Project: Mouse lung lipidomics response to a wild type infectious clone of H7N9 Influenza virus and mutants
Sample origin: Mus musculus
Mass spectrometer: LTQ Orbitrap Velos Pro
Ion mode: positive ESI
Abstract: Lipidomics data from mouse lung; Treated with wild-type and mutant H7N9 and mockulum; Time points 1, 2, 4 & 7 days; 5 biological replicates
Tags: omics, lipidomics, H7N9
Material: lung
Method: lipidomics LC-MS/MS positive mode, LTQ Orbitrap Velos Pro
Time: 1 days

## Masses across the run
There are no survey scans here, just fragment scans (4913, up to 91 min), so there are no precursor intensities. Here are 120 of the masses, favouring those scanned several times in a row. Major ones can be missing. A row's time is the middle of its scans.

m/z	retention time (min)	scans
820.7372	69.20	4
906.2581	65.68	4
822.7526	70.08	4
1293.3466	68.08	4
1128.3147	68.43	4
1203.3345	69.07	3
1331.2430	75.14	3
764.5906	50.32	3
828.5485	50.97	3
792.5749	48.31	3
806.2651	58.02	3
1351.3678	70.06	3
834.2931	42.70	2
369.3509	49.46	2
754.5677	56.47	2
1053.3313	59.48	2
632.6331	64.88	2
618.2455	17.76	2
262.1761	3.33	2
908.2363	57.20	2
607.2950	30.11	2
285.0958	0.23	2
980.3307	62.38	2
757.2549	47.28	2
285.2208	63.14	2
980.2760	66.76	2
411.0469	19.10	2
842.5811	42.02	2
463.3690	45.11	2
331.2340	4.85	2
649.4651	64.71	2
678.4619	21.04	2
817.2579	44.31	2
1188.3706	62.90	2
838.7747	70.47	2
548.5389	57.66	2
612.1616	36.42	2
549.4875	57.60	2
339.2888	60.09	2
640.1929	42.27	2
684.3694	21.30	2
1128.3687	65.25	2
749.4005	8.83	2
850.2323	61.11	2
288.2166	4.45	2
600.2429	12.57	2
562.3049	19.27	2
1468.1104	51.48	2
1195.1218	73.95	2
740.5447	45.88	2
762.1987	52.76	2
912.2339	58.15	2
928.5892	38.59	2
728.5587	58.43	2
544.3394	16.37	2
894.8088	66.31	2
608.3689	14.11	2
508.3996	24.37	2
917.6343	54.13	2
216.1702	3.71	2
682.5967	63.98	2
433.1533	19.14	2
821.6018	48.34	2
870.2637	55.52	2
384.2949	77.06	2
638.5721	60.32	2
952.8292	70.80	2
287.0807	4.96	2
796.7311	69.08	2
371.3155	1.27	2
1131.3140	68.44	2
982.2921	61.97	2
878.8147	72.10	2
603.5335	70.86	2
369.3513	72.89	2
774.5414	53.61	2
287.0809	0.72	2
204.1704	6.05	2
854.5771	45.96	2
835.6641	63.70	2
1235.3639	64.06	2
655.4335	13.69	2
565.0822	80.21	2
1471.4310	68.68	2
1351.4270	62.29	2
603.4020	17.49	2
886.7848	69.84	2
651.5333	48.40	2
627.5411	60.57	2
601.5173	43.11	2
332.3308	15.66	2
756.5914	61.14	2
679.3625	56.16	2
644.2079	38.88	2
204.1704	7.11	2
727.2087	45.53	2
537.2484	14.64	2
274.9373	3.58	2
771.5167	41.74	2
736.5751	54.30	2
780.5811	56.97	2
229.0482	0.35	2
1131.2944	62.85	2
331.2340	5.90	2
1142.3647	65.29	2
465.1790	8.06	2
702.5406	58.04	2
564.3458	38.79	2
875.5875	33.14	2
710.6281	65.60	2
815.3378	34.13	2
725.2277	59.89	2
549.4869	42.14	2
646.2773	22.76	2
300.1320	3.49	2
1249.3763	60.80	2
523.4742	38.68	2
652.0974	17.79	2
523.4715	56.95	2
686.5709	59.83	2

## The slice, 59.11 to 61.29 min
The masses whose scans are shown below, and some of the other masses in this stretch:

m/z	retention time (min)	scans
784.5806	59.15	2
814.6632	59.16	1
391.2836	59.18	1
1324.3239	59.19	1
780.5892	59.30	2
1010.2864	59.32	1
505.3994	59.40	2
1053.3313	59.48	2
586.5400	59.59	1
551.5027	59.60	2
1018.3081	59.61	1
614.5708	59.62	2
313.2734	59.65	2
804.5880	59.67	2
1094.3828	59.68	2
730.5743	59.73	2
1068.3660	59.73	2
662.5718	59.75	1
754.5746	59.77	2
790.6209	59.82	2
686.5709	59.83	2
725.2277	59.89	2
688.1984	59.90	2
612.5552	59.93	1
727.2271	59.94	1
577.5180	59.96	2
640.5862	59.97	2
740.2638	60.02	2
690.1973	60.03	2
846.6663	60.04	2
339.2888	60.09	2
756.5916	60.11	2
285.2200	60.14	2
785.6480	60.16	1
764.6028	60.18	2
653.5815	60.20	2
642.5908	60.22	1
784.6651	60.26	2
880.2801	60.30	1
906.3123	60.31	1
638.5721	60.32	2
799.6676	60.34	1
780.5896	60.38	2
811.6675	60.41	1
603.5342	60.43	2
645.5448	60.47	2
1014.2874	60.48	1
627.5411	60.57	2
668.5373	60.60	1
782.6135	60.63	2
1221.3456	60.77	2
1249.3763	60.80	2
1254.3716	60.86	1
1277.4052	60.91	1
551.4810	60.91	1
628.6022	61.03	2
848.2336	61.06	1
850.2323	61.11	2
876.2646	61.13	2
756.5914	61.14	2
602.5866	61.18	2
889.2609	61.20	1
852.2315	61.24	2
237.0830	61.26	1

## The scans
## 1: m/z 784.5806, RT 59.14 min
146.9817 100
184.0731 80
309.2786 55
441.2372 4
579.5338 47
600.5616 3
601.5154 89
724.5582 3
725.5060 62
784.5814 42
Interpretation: Tentative composition C42H84NNaO8P+. Class: Glycerophospholipids.
Peaks:
- 146.9817 C2H5NaO4P+
- 309.2786 C20H37O2+
- 601.5154 C37H70NaO4+
- 725.5060 C39H75NaO8P+ loss of C3H9N
- 784.5814 precursor

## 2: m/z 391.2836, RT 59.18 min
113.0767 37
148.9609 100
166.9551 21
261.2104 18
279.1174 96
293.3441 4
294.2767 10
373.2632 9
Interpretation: Ion formula C24H39O4+; adduct and structure open. This scan alone may not settle the call. Much of the strong signal is not assigned to this ion.

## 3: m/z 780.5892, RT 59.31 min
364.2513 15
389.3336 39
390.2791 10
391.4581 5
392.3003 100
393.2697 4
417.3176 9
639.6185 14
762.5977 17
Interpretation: Ion formula C45H83NO7P+; adduct and structure open.

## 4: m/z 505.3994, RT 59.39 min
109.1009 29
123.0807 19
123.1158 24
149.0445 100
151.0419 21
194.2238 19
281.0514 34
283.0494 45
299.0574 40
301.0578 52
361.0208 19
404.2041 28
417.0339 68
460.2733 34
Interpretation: By mass alone: 123.0807 C8H11O+, 109.1009 C8H13+.

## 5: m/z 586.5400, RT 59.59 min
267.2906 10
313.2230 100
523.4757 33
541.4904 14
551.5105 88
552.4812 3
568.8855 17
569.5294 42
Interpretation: Tentative composition C35H72NO5+.

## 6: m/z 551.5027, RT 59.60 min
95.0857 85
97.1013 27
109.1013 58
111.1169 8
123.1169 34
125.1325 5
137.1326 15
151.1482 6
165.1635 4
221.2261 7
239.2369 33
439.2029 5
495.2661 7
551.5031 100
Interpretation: Ion formula C35H67O4+; adduct and structure open. Class: Glycerolipids.
Peaks:
- 95.0857 C7H11+
- 97.1013 C7H13+
- 109.1013 C8H13+
- 111.1169 C8H15+
- 123.1169 C9H15+
- 125.1325 C9H17+
- 137.1326 C10H17+
- 151.1482 C11H19+
- 165.1635 C12H21+
- 221.2261 C16H29+
- 239.2369 C16H31O+
- 551.5031 precursor

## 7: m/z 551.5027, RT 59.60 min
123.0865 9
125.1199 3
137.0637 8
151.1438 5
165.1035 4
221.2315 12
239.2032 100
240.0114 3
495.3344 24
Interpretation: Ion formula C35H67O4+; adduct and structure open. This scan alone may not settle the call.

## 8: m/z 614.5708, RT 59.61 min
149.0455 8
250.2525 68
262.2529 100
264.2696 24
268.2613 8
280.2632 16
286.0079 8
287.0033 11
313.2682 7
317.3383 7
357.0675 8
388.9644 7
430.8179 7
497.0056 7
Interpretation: Tentative composition C37H76NO5+. This scan alone may not settle the call.
Peaks:
- 149.0455 C5H9O5+
- 250.2525 C17H32N+
- 262.2529 C18H32N+
- 264.2696 C18H34N+
- 280.2632 C18H34NO+

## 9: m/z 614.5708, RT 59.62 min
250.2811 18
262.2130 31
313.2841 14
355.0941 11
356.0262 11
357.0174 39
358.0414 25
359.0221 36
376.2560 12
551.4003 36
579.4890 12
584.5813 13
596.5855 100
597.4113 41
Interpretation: Tentative composition C37H76NO5+. This scan alone may not settle the call. Much of the strong signal is not assigned to this ion.

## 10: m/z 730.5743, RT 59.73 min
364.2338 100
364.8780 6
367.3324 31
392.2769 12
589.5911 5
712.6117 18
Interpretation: Tentative composition C41H81NO7P+. This scan alone may not settle the call.

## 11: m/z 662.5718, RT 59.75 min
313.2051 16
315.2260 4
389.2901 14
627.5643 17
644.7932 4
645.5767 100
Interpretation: Tentative composition C41H76NO5+. Much of the strong signal is not assigned to this ion.

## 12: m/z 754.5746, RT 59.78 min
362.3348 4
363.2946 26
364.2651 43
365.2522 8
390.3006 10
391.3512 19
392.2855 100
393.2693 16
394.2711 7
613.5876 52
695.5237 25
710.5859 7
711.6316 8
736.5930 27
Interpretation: Tentative composition C43H81NO7P+. Class: Glycerophospholipids.
Peaks:
- 364.2651 C25H34NO+
- 390.3006 C24H40NO3+
- 695.5237 C40H74NO6P+•
- 710.5859 C42H81NO5P+ loss of CO2

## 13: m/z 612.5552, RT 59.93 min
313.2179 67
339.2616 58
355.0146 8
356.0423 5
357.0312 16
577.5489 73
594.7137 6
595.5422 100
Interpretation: Tentative composition C37H74NO5+. This scan alone may not settle the call. Much of the strong signal is not assigned to this ion.

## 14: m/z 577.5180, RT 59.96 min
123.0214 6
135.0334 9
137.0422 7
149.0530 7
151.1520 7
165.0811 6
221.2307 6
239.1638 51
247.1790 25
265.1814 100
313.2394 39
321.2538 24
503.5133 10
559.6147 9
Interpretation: Ion formula C37H69O4+; adduct and structure open. This scan alone may not settle the call.

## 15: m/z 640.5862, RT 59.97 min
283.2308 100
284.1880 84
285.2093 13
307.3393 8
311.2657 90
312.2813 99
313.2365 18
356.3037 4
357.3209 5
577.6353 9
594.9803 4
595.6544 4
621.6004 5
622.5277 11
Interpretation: Tentative composition C39H78NO5+. Class: Glycerolipids.
Peaks:
- 283.2308 C20H29N+•
- 312.2813 C23H36+•
- 313.2365 C18H33O4+

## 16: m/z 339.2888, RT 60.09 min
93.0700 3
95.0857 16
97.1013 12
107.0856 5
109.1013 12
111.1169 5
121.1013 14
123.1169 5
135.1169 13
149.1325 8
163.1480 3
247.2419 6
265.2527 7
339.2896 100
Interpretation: Likely formula C21H40O4 ([M+H-H2O]+, ion C21H39O3+).
Peaks:
- 93.0700 C7H9+
- 95.0857 C7H11+
- 97.1013 C7H13+
- 107.0856 C8H11+
- 109.1013 C8H13+
- 111.1169 C8H15+
- 121.1013 C9H13+
- 123.1169 C9H15+
- 135.1169 C10H15+
- 149.1325 C11H17+
- 163.1480 C12H19+
- 247.2419 C18H31+ loss of C3H8O3
- 265.2527 C18H33O+ loss of C3H6O2
- 339.2896 precursor

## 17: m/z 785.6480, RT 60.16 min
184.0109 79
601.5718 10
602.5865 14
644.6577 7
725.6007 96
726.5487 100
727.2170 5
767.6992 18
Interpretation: Tentative composition C45H90N2O6P+. This scan alone may not settle the call.

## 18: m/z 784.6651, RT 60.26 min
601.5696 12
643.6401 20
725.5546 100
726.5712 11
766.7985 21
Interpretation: Ion formula C46H90NO8+; adduct and structure open. This scan alone may not settle the call. Much of the strong signal is not assigned to this ion.

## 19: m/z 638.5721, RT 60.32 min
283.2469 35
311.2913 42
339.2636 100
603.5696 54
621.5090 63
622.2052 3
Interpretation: Ion formula C39H76NO5+; adduct and structure open. This scan alone may not settle the call. Much of the strong signal is not assigned to this ion.

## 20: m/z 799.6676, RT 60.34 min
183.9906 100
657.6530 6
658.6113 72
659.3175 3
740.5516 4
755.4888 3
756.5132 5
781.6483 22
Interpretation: Tentative composition C46H92N2O6P+. This scan alone may not settle the call.

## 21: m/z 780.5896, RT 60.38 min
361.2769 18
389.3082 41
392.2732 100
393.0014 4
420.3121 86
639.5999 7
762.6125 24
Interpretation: Ion formula C45H83NO7P+; adduct and structure open. Class: Glycerophospholipids. This scan alone may not settle the call.
Peaks:
- 361.2769 C26H35N+•
- 389.3082 C28H39N+•
- 420.3121 C25H42NO4+

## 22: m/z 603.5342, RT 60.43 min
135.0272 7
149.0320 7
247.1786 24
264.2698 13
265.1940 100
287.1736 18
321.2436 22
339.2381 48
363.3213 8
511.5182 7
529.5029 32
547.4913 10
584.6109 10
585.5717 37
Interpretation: Tentative composition C39H71O4+.

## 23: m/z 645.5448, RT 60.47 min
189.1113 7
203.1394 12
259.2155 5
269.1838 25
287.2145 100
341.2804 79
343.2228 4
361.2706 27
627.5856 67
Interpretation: Ion formula C41H73O5+; adduct and structure open. This scan alone may not settle the call. Much of the strong signal is not assigned to this ion.

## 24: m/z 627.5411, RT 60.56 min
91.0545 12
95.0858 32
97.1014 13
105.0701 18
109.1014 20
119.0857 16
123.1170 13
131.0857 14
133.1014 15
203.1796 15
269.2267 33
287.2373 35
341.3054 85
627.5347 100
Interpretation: Ranked ion formulas (unconfirmed): C35H71N4O5+ 0.20. By mass alone: 133.1014 C10H13+, 131.0857 C10H11+, 123.1170 C9H15+, 119.0857 C9H11+, 109.1014 C8H13+, 105.0701 C8H9+, 97.1014 C7H13+, 95.0858 C7H11+, 91.0545 C7H7+.

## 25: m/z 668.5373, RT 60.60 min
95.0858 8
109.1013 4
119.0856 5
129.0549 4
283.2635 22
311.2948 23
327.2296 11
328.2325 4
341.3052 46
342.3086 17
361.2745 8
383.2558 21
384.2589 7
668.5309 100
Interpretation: By mass alone: 129.0549 C6H9O3+, 119.0856 C9H11+, 109.1013 C8H13+, 95.0858 C7H11+.

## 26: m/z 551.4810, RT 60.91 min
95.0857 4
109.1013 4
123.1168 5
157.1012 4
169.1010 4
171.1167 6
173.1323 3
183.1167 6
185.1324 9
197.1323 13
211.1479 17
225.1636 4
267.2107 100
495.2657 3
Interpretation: Tentative composition C38H63O2+.
Structure candidates for C38H62O2 [M+H]+, most likely first:
- CCCCCCCCCCCCCCCCCC(=O)OCC=C(C)C=CC=C(C)C=CC1=C(C)C=CCC1(C)C (in silico) 0.18
- something else 0.82
Peaks:
- 109.1013 C8H13+
- 123.1168 C9H15+
- 157.1012 C12H13+
- 171.1167 C13H15+
- 183.1167 C14H15+
- 185.1324 C14H17+
- 197.1323 C15H17+
- 211.1479 C16H19+
- 267.2107 C20H27+

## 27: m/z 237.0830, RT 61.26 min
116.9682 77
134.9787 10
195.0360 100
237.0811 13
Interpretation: Reads as inorganic or metal-containing ion.

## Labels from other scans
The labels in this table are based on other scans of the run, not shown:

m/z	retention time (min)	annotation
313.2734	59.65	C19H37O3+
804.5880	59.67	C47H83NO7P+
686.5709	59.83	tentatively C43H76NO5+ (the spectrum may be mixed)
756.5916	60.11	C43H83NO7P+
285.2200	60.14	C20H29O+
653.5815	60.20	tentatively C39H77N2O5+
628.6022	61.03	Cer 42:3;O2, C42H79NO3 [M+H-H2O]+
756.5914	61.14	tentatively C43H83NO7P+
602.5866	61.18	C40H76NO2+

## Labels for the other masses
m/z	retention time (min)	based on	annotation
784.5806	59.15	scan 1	tentatively C42H84NNaO8P+
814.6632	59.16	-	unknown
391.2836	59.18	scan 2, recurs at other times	probably C24H39O4+ (the spectrum may be mixed) (perhaps background, or a peak's tail)
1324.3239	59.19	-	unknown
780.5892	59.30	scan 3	probably C45H83NO7P+
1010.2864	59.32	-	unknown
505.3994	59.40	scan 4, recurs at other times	unknown (perhaps background, or a peak's tail)
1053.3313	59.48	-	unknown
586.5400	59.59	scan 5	tentatively C35H72NO5+
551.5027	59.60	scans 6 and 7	C35H67O4+
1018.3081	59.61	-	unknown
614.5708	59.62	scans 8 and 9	tentatively C37H76NO5+
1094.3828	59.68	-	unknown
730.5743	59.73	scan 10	tentatively C41H81NO7P+
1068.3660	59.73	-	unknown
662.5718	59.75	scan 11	tentatively C41H76NO5+ (the spectrum may be mixed)
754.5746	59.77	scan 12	tentatively C43H81NO7P+
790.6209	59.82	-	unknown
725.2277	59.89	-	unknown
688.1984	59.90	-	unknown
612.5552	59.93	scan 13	tentatively C37H74NO5+ (the spectrum may be mixed)
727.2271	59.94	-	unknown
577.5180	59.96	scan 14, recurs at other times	probably C37H69O4+ (perhaps background, or a peak's tail)
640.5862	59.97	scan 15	tentatively C39H78NO5+
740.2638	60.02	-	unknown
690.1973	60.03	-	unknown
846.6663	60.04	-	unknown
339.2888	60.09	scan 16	probably C21H40O4 [M+H-H2O]+
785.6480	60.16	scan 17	tentatively C45H90N2O6P+
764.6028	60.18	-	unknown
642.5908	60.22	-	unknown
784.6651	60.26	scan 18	probably C46H90NO8+ (the spectrum may be mixed)
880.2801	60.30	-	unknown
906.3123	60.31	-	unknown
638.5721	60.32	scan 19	probably C39H76NO5+ (the spectrum may be mixed)
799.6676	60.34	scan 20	tentatively C46H92N2O6P+
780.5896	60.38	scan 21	probably C45H83NO7P+
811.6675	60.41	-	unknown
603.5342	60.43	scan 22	tentatively C39H71O4+
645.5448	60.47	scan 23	probably C41H73O5+ (the spectrum may be mixed)
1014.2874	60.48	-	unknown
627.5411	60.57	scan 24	unknown
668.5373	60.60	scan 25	unknown
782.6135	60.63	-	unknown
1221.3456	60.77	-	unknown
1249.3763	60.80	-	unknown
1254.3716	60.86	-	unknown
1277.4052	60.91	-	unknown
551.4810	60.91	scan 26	tentatively C38H63O2+
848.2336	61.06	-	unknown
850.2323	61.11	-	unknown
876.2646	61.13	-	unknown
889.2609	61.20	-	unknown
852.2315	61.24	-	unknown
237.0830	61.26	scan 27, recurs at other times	probably an inorganic or metal-containing ion (perhaps background, or a peak's tail)